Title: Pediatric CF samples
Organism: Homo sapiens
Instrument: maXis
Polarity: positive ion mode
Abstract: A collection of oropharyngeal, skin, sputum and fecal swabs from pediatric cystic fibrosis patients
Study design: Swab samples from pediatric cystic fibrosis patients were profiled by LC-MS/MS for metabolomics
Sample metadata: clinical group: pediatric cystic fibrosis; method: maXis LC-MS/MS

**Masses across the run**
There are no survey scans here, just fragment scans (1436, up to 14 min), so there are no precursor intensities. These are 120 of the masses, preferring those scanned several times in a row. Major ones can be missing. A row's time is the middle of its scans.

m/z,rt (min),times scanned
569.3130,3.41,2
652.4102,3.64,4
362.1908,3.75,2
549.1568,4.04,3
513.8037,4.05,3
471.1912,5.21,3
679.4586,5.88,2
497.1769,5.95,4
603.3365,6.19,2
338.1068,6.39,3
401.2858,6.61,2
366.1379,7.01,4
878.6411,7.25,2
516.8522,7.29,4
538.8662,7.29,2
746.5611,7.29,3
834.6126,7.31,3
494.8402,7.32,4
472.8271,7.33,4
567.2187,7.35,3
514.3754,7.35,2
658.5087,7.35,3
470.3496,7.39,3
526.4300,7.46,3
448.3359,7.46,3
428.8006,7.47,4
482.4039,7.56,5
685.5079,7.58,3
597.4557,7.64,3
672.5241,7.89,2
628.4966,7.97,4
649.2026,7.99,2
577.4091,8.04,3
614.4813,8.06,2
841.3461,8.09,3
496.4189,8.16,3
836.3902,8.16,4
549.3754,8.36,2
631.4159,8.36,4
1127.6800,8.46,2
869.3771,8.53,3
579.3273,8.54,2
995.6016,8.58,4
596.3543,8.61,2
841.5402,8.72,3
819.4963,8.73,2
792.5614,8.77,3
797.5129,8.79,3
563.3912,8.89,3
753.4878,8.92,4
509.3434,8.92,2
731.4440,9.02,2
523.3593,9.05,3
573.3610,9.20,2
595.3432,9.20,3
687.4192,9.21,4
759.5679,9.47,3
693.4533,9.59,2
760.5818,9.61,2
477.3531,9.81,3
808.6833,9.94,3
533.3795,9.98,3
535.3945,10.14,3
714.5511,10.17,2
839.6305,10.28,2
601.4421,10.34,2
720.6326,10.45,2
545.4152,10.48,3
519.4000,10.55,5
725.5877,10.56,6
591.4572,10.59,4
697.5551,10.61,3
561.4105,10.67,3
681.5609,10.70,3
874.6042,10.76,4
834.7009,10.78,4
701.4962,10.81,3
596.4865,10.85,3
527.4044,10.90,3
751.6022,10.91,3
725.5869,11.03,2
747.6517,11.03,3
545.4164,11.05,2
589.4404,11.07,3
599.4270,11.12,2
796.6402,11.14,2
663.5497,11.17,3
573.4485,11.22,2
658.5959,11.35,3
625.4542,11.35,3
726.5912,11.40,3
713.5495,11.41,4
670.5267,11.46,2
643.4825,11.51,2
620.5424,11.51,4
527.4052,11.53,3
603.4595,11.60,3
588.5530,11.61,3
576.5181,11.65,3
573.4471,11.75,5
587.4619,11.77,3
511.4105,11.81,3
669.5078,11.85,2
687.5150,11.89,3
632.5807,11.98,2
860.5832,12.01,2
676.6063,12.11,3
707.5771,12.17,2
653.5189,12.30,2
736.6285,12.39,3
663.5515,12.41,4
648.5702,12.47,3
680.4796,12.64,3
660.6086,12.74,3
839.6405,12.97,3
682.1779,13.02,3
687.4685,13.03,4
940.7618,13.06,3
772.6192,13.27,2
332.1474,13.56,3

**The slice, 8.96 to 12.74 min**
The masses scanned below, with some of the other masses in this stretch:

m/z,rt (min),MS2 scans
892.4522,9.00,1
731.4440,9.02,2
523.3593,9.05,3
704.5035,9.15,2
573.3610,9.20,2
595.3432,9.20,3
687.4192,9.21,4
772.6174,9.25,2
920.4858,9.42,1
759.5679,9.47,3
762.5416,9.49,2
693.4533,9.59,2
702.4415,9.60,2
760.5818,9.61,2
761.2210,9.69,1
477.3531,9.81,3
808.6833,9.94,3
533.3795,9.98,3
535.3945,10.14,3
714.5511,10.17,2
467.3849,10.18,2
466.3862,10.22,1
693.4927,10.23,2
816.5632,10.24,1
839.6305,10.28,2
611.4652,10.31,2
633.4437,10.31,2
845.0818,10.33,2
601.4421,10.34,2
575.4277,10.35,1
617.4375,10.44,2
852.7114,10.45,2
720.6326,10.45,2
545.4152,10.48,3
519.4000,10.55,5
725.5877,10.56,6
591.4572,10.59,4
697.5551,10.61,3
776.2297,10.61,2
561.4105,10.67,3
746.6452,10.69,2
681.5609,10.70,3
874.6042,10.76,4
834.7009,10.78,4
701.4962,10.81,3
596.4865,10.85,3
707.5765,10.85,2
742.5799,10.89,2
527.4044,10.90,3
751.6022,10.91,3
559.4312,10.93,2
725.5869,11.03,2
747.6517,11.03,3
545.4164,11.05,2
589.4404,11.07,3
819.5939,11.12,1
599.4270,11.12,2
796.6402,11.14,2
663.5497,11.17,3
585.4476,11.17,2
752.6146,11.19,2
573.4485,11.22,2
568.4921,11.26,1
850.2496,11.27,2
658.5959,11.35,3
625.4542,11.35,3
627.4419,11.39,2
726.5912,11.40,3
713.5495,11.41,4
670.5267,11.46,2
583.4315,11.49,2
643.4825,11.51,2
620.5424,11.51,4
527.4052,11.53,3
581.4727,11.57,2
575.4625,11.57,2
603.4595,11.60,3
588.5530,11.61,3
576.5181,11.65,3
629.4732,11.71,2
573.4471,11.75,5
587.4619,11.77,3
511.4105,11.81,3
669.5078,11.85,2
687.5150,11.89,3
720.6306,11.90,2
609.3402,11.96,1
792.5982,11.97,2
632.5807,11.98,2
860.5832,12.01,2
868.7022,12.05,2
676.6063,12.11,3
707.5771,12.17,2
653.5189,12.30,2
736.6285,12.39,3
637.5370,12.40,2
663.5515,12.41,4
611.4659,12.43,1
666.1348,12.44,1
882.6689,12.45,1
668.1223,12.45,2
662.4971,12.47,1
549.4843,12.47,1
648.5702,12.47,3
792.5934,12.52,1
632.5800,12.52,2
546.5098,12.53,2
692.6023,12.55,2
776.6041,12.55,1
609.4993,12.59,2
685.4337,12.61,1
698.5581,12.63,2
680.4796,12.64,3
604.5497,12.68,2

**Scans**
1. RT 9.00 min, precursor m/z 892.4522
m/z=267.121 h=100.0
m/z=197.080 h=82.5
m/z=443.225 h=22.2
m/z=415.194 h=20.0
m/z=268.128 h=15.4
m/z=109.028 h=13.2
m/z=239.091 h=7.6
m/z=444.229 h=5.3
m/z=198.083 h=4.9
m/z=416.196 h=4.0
C42H70NO19+; most likely C42H66O19 as [M+NH4]+. No structure assigned. Class: Organooxygen compounds.
Fragment ions: 443.225 C22H35O9+; 415.194 C20H31O9+; 267.121 C14H19O5+; 239.091 C12H15O5+; 197.080 C10H13O4+; 109.028 C6H5O2+
Possible structures for C42H66O19 [M+NH4]+ (probability): 17% CC(=O)OC1C(OC(=O)C(C)C)C(COC(=O)C(C)C)OC1(COC(=O)C(C)C)OC1OC(COC(=O)C(C)C)C(OC(=O)C(C)C)C(OC(=O)C(C)C)C1OC(=O)C(C)C; 7% CC(=O)OCC1OC(OC2OC(COC(=O)C(C)C)C(OC(=O)C(C)C)C(OC(=O)C(C)C)C2OC(=O)C(C)C)C(OC(=O)C(C)C)C(OC(=O)C(C)C)C1OC(=O)C(C)C; 3% CC(=O)OC1C(COC(=O)C(C)C)OC(OC2OC(COC(=O)C(C)C)C(OC(=O)C(C)C)C(OC(=O)C(C)C)C2OC(=O)C(C)C)C(OC(=O)C(C)C)C1OC(=O)C(C)C; 73% none of these

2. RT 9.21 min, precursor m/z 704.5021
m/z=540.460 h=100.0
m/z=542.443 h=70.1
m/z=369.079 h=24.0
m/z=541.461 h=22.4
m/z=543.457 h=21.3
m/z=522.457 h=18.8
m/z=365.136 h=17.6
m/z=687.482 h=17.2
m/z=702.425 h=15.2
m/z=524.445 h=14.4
Not annotated.

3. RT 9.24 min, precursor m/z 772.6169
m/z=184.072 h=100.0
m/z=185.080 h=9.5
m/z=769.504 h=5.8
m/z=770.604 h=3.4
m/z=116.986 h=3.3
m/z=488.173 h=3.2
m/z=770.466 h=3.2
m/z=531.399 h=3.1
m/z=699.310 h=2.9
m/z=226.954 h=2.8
Level 3: PC O-36:2 | C44H86NO7P | [M+H]+.
Fragment ions: 185.080 C9H13O4+

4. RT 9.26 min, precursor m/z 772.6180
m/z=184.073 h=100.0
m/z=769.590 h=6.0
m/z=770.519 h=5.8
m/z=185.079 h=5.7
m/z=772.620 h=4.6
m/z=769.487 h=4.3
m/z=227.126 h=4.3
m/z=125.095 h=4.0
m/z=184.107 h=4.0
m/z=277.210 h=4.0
[M+H]+ of PC O-36:2, C44H86NO7P (rule-based lipid annotation).
Fragment ions: 772.620 C44H87NO7P+ (precursor); 184.073 C5H15NO4P+; 125.095 C8H13O+

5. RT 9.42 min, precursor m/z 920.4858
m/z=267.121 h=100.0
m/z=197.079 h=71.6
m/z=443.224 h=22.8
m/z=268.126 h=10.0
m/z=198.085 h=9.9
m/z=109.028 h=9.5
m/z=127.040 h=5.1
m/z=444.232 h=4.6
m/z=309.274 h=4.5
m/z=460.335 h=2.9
C44H74NO19+; most likely C44H70O19 as [M+NH4]+. No structure assigned.
Fragment ions: 444.232 C32H30NO+; 443.224 C22H35O9+; 267.121 C14H19O5+; 197.079 C10H13O4+; 109.028 C6H5O2+
Possible structures for C44H70O19 [M+NH4]+ (probability): 15% CC(C)C(=O)OCC1OC(OC2(COC(=O)C(C)C)OC(COC(=O)C(C)C)C(OC(=O)C(C)C)C2OC(=O)C(C)C)C(OC(=O)C(C)C)C(OC(=O)C(C)C)C1OC(=O)C(C)C; 8% CC(C)C(=O)OCC1OC(OC2C(COC(=O)C(C)C)OC(OC(=O)C(C)C)C(OC(=O)C(C)C)C2OC(=O)C(C)C)C(OC(=O)C(C)C)C(OC(=O)C(C)C)C1OC(=O)C(C)C; 8% CCCC(=O)OCC1OC(OC2C(COC(=O)CCC)OC(COC(=O)CCC)(OC(=O)CCC)C2OC(=O)CCC)C(OC(=O)CCC)C(OC(=O)CCC)C1OC(=O)CCC; 7% CC(C)C(=O)OCC1OC(OC2OC(COC(=O)C(C)C)C(OC(=O)C(C)C)C(OC(=O)C(C)C)C2OC(=O)C(C)C)C(OC(=O)C(C)C)C(OC(=O)C(C)C)C1OC(=O)C(C)C; 6% CCCC(=O)OCC1OC(OC2(COC(=O)CCC)OC(COC(=O)CCC)C(OC(=O)CCC)C2OC(=O)CCC)C(OC(=O)CCC)C(OC(=O)CCC)C1OC(=O)CCC; 56% none of these

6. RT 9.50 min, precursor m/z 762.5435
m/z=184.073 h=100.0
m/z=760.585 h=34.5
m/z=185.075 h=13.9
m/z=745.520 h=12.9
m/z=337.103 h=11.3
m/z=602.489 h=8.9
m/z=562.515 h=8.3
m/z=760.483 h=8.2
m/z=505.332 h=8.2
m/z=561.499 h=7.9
Lipid: PC O-36:7 (C44H76NO7P, [M+H]+).
Fragment ions: 562.515 C36H68NO3+; 184.073 C5H15NO4P+

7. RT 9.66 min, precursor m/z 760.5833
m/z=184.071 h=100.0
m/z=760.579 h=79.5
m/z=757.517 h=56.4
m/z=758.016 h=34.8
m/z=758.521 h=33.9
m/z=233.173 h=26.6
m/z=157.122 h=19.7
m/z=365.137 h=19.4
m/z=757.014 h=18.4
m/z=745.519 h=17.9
Fragments are those of a phosphatidylcholine. Mass fits PC 34:1, C42H82NO8P, as [M+H]+. Only the total of carbons and double bonds is known.
Fragment ions: 760.579 C42H83NO8P+ (precursor); 233.173 C12H25O4+; 157.122 C9H17O2+

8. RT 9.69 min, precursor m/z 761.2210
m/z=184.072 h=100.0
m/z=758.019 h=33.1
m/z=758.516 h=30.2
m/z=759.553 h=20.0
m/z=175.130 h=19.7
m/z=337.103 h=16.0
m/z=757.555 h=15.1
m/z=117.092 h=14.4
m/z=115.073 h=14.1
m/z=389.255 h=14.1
Unknown.

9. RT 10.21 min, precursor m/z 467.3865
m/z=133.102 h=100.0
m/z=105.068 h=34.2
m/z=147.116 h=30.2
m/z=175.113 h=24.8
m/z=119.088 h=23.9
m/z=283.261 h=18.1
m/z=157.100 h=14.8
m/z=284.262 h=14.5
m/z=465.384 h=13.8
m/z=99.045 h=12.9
Ion formula probably C30H52NaO2+. This scan alone may not settle the call.
Fragment ions: 283.261 C18H35O2+; 157.100 C12H13+; 147.116 C11H15+; 133.102 C10H13+; 99.045 C5H7O2+

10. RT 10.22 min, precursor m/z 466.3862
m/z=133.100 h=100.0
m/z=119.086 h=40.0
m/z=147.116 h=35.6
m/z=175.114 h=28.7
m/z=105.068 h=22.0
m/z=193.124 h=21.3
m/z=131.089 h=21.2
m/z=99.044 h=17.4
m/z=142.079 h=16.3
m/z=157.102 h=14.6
The ion is C28H52NO4+. This scan alone may not settle the call.

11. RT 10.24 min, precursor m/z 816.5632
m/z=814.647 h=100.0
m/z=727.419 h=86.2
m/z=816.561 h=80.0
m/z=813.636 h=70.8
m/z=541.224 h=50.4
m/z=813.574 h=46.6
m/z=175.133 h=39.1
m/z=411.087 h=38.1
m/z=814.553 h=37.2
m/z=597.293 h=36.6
Unassigned.

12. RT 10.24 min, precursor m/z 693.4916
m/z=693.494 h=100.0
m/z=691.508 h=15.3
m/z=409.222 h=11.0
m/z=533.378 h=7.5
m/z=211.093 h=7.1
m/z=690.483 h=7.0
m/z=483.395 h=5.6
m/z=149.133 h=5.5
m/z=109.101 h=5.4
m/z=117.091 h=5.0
Low-mass fragments fit 117.091 C6H13O2+, 109.101 C8H13+.

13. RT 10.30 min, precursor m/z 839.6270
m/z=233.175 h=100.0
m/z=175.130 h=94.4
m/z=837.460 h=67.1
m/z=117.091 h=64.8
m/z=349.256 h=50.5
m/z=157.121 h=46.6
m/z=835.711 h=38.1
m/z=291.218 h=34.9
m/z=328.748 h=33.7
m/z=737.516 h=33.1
Low-mass fragments fit 117.091 C6H13O2+.

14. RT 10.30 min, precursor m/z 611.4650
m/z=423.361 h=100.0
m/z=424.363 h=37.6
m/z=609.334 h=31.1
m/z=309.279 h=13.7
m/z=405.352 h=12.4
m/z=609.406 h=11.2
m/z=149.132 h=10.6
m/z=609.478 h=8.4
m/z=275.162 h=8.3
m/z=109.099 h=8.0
The ion is C39H63O5+.
Fragment ions: 423.361 C30H47O+; 405.352 C30H45+; 309.279 C20H37O2+; 275.162 C17H23O3+; 149.132 C11H17+

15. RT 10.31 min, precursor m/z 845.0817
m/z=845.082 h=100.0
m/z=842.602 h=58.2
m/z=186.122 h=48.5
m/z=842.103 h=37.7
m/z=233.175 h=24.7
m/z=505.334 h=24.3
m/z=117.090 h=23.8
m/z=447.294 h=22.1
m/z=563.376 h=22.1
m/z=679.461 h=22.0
No confident match or formula.

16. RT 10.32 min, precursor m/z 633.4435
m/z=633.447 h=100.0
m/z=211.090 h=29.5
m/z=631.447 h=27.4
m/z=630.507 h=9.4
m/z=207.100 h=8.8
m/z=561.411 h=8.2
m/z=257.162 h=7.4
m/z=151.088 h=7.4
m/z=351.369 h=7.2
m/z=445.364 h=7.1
Ion formula probably C39H62NaO5+. This ion alone may not settle the call.

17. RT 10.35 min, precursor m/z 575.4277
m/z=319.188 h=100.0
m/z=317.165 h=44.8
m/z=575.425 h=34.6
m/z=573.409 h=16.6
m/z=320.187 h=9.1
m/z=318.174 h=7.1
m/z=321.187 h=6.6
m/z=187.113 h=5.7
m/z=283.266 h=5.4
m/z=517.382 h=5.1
Ion formula probably C35H59O6+. This scan alone may not settle the call.

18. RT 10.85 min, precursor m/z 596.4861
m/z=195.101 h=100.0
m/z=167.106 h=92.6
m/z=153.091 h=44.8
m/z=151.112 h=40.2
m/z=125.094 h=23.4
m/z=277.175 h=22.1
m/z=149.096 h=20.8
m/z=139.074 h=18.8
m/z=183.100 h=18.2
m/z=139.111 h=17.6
C35H66NO6+; most likely C35H62O6 as [M+NH4]+. No structure assigned.
Fragment ions: 195.101 C11H15O3+; 167.106 C10H15O2+; 153.091 C9H13O2+; 151.112 C10H15O+; 149.096 C10H13O+; 139.111 C9H15O+; 139.074 C8H11O2+

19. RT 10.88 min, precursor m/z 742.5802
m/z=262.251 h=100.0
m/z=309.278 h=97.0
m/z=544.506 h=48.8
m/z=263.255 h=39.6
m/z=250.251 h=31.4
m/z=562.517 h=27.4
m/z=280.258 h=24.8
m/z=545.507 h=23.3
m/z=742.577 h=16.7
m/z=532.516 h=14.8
C42H80NO9+; most likely C42H79NO9 as [M+H]+. No structure assigned. Class: Sphingolipids.
Fragment ions: 742.577 C42H80NO9+ (precursor); 562.517 C36H68NO3+; 544.506 C36H66NO2+; 309.278 C20H37O2+; 262.251 C18H32N+

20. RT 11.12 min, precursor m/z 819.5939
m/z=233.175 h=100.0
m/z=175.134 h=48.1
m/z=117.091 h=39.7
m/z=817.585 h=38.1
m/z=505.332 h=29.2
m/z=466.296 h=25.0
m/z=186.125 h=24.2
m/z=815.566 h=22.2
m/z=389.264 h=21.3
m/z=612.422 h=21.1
Low-mass fragments fit 117.091 C6H13O2+.

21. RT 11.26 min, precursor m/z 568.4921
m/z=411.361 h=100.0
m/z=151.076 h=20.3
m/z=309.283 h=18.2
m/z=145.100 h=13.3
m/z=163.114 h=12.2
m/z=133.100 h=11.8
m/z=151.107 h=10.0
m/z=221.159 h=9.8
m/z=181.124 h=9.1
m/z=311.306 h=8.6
Low-mass fragments fit 151.107 C5H15N2O3+, 151.076 C9H11O2+.

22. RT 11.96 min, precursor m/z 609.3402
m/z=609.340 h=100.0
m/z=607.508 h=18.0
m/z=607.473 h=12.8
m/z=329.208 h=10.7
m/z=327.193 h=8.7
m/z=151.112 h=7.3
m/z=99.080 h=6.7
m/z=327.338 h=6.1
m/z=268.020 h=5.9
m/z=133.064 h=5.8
Ion formula probably C36H49O8+.

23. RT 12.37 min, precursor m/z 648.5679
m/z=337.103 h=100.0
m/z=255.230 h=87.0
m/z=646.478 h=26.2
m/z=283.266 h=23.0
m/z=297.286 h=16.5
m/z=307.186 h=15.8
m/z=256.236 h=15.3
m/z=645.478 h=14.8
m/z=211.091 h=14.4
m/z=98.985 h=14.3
No confident match or formula.

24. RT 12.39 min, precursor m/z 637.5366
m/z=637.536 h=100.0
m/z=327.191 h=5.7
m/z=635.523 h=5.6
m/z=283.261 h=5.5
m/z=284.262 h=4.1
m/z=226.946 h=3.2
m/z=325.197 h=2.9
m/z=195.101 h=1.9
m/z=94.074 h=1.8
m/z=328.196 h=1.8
Ion formula probably C39H73O6+. This scan alone may not settle the call.

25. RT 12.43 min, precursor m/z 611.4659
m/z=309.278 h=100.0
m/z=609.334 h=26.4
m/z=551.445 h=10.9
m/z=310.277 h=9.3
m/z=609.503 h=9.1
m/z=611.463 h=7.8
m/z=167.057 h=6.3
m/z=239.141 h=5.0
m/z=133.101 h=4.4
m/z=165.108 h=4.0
Ion formula probably C39H63O5+. This scan alone may not settle the call.
Fragment ions: 611.463 C39H63O5+ (precursor); 551.445 C37H59O3+; 309.278 C20H37O2+; 133.101 C10H13+

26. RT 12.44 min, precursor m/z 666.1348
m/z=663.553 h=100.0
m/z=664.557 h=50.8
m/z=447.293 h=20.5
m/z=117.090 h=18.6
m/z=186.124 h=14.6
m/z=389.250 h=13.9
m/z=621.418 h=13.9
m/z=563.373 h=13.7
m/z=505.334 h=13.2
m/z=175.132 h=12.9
Not annotated.

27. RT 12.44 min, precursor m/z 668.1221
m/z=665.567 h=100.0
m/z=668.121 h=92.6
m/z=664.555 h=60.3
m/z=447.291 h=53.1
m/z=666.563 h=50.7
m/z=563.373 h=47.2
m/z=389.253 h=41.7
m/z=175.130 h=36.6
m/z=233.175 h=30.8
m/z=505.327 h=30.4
Unknown.

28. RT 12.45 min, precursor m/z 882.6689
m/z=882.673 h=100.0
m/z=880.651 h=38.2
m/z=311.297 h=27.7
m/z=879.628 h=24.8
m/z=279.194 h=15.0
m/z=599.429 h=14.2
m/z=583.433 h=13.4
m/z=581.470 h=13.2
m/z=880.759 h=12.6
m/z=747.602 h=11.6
Unassigned.

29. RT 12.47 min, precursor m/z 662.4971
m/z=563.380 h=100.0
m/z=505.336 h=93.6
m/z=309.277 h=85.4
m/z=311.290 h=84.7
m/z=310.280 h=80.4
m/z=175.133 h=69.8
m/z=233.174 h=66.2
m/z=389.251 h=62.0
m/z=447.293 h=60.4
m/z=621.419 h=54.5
Ion formula probably C39H68NO7+.

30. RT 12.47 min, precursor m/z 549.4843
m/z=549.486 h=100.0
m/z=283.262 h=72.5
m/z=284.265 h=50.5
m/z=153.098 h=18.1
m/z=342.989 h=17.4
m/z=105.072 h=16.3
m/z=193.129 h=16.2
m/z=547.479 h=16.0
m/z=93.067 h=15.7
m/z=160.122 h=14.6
Ion formula probably C33H66NaO4+. This ion alone may not settle the call. Much of the strong signal is not assigned to this ion.

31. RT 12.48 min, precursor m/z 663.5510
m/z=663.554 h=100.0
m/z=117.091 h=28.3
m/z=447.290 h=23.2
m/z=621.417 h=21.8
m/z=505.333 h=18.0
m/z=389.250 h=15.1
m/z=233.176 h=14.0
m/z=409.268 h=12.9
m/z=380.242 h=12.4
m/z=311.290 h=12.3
Ion formula probably C41H75O6+. This scan alone may not settle the call.

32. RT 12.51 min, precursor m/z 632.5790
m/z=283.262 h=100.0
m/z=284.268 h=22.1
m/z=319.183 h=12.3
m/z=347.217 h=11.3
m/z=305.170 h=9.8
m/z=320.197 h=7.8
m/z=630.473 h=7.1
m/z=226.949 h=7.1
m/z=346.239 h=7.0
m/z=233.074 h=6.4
[M+NH4]+ of C37H74O6; a weak lead is CCCCCCCCCCCCCCCC(=O)OCCOCCOCCOCCOCCCCCCCCCCCCC or something close to it. Class: Fatty Acyls. This scan alone may not settle the call.
Fragment ions: 283.262 C18H35O2+
Possible structures for C37H74O6 [M+NH4]+ (probability): 36% CCCCCCCCCCCCCCCC(=O)OCCOCCOCCOCCOCCCCCCCCCCCCC; 64% none of these

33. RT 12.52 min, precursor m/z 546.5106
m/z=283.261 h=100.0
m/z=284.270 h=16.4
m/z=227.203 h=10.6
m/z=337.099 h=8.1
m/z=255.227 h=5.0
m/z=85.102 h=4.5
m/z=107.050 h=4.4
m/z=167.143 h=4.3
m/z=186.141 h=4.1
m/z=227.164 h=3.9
C32H68NO5+; most likely C32H64O5 as [M+NH4]+. No structure assigned. Class: Fatty Acyls.
Fragment ions: 283.261 C18H35O2+; 167.143 C11H19O+; 85.102 C6H13+
Possible structures for C32H64O5 [M+NH4]+ (probability): 46% 2-[2-(2-decoxyethoxy)ethoxy]ethyl hexadecanoate, CCCCCCCCCCCCCCCC(=O)OCCOCCOCCOCCCCCCCCCC; 54% none of these

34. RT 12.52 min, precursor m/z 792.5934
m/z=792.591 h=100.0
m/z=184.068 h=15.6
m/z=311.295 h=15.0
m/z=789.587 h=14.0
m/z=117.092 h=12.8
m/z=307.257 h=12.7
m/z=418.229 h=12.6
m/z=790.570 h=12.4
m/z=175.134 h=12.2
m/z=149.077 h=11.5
Ion formula probably C44H83NNaO9+. This ion alone may not settle the call.

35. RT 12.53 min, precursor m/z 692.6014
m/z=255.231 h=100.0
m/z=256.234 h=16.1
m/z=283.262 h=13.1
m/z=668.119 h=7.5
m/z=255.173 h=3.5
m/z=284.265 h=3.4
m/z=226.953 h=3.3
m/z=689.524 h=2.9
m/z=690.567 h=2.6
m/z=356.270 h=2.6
Ranked ion formulas (unconfirmed): C39H82NO8+, score 0.66. Top candidate: [M+H]+ of C39H81NO8. Under C39H82NO8+: fragments: 283.262 C18H35O2+, 255.231 C16H31O2+.

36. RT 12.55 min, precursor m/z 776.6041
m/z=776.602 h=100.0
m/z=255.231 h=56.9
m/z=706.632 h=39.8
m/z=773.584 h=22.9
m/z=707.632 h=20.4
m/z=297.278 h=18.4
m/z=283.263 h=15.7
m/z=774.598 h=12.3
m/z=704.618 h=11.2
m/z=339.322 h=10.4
Unknown.

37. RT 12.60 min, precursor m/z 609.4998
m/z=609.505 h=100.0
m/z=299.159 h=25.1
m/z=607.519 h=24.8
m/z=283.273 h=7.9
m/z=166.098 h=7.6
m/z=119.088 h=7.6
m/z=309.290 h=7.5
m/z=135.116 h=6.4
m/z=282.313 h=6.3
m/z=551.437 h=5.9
Low-mass fragments fit 135.116 C10H15+.

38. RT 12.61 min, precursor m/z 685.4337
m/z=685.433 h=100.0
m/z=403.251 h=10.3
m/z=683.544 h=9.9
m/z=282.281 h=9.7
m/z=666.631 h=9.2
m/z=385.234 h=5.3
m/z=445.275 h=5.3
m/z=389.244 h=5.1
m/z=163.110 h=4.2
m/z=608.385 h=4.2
Ion formula probably C42H63NaO4P+. This ion alone may not settle the call.

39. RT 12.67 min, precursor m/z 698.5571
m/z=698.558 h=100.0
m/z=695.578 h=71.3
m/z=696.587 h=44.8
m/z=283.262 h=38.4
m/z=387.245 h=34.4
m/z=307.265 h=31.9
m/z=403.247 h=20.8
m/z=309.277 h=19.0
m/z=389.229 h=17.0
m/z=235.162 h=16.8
No confident match or formula.

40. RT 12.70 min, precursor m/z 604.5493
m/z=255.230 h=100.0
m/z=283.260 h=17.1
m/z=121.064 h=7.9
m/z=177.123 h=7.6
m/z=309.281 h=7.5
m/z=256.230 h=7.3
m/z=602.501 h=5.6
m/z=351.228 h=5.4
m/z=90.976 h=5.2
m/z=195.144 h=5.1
Ranked ion formulas (unconfirmed): C35H74NO6+, score 0.19.

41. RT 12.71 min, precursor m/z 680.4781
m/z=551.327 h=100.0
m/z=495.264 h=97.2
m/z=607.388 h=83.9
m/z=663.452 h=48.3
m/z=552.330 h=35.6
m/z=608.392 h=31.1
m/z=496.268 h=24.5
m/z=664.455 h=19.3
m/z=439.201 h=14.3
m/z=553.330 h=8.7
Likely Tris(2,4-di-tert-butylphenyl)phosphate, CC(C)(C)c1ccc(OP(=O)(Oc2ccc(C(C)(C)C)cc2C(C)(C)C)Oc2ccc(C(C)(C)C)cc2C(C)(C)C)c(C(C)(C)C)c1 (C42H63O4P, [M+NH4]+). Class: Organic phosphoric acids and derivatives.
Fragment ions: 663.452 C42H64O4P+; 607.388 C38H56O4P+; 551.327 C34H48O4P+; 495.264 C30H40O4P+; 439.201 C26H32O4P+
Possible structures for C42H63O4P [M+NH4]+ (probability): 80% Tris(2,4-di-tert-butylphenyl)phosphate, CC(C)(C)c1ccc(OP(=O)(Oc2ccc(C(C)(C)C)cc2C(C)(C)C)Oc2ccc(C(C)(C)C)cc2C(C)(C)C)c(C(C)(C)C)c1; 20% none of these

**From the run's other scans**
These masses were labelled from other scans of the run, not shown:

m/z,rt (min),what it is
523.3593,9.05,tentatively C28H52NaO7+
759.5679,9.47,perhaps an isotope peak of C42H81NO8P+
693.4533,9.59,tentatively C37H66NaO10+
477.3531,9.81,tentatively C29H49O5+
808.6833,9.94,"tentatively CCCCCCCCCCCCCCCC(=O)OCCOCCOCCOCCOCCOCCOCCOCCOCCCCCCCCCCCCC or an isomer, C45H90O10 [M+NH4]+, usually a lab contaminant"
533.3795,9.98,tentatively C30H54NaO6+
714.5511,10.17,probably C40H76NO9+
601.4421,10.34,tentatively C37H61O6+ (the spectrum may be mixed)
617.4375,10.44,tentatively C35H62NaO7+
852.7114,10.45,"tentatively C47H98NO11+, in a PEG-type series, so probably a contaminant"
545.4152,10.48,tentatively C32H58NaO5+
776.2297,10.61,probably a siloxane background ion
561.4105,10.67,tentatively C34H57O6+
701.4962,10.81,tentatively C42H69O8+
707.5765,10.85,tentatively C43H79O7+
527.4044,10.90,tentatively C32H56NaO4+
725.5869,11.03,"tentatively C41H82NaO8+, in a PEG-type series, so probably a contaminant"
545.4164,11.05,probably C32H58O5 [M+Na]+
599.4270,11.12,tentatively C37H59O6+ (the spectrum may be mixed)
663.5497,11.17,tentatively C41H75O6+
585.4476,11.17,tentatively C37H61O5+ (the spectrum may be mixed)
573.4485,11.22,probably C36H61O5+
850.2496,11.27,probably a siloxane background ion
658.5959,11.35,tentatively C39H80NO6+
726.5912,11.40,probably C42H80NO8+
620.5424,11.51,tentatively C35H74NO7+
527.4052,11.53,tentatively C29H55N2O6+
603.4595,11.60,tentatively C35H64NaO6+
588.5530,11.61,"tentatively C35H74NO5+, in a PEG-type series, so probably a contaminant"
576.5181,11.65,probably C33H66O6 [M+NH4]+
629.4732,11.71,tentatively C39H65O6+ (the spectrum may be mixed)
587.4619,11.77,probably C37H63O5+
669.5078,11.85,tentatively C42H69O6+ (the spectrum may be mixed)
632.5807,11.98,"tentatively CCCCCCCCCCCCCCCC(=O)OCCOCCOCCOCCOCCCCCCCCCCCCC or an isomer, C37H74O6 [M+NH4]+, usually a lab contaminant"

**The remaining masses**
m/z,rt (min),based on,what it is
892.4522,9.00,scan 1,probably C42H66O19 [M+NH4]+
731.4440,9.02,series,"likely an ethoxylated polymer, in a series 44.026 Da apart in neutral mass"
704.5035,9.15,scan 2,unknown
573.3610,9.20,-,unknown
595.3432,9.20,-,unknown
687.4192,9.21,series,"likely an ethoxylated polymer, in a series 44.026 Da apart in neutral mass"
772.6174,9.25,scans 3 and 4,"PC O-36:2, C44H86NO7P [M+H]+"
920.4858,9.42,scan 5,probably C44H70O19 [M+NH4]+
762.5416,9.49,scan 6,"PC O-36:7, C44H76NO7P [M+H]+"
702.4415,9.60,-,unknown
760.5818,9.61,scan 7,"PC 34:1, C42H82NO8P [M+H]+"
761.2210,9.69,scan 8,unknown
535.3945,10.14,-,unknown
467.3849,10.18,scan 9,tentatively C30H52NaO2+
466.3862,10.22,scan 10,probably C28H52NO4+
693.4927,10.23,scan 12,unknown
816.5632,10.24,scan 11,unknown
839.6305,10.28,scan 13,unknown
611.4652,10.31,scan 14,C39H63O5+
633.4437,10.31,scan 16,tentatively C39H62NaO5+
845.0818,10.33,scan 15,unknown
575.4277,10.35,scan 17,tentatively C35H59O6+
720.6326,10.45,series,"likely an ethoxylated polymer, in a series 44.026 Da apart in neutral mass"
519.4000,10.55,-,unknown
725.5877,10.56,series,"likely an ethoxylated polymer, in a series 44.026 Da apart in neutral mass"
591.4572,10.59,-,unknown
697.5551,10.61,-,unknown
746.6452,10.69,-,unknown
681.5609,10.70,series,"likely an ethoxylated polymer, in a series 44.026 Da apart in neutral mass"
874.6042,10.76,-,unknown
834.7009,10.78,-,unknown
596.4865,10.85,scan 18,probably C35H62O6 [M+NH4]+
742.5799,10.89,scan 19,probably C42H79NO9 [M+H]+
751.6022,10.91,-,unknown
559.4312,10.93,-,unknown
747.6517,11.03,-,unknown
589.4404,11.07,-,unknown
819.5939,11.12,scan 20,unknown
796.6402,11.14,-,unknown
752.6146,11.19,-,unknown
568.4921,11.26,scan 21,unknown
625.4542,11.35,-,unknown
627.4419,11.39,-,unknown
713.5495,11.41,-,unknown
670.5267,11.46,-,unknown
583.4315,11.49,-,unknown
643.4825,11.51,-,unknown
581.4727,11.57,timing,probably [M+Na]+ of the molecule that gives 576.5181 (C33H66O6)
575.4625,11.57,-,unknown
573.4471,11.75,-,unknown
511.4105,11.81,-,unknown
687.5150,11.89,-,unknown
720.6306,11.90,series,"likely an ethoxylated polymer, in a series 44.026 Da apart in neutral mass"
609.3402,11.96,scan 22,tentatively C36H49O8+
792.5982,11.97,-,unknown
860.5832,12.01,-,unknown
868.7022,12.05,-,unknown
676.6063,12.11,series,"likely an ethoxylated polymer, in a series 44.026 Da apart in neutral mass"
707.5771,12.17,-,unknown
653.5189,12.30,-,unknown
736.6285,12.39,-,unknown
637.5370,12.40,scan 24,"tentatively C39H73O6+, in a PEG-type series, so probably a contaminant"
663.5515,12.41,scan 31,tentatively C41H75O6+
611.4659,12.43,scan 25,tentatively C39H63O5+
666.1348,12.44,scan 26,unknown
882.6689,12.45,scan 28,unknown
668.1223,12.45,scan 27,unknown
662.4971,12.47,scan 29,tentatively C39H68NO7+
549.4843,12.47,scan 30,"tentatively C33H66NaO4+ (the spectrum may be mixed), in a PEG-type series, so probably a contaminant"
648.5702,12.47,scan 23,unknown
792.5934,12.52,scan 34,tentatively C44H83NNaO9+
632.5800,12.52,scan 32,"tentatively CCCCCCCCCCCCCCCC(=O)OCCOCCOCCOCCOCCCCCCCCCCCCC or an isomer, C37H74O6 [M+NH4]+, usually a lab contaminant"
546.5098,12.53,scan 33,probably C32H64O5 [M+NH4]+
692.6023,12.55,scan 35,unknown
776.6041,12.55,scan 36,unknown
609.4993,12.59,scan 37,unknown
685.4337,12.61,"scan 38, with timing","probably [M+Na]+ of the molecule that gives 680.4796 (likely Tris(2,4-di-tert-butylphenyl)phosphate), usually a lab contaminant"
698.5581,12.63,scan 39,unknown
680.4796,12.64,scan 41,"likely Tris(2,4-di-tert-butylphenyl)phosphate, C42H63O4P [M+NH4]+, usually a lab contaminant"
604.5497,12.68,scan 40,unknown

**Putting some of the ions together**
- At 11.65 min, 2 masses probably come from one molecule, C33H66O6: 576.5181 [M+NH4]+ and 581.4727 [M+Na]+.
- At 12.64 min, 2 masses probably come from one molecule, likely Tris(2,4-di-tert-butylphenyl)phosphate (C42H63O4P), usually a lab contaminant: 680.4796 [M+NH4]+ and 685.4337 [M+Na]+.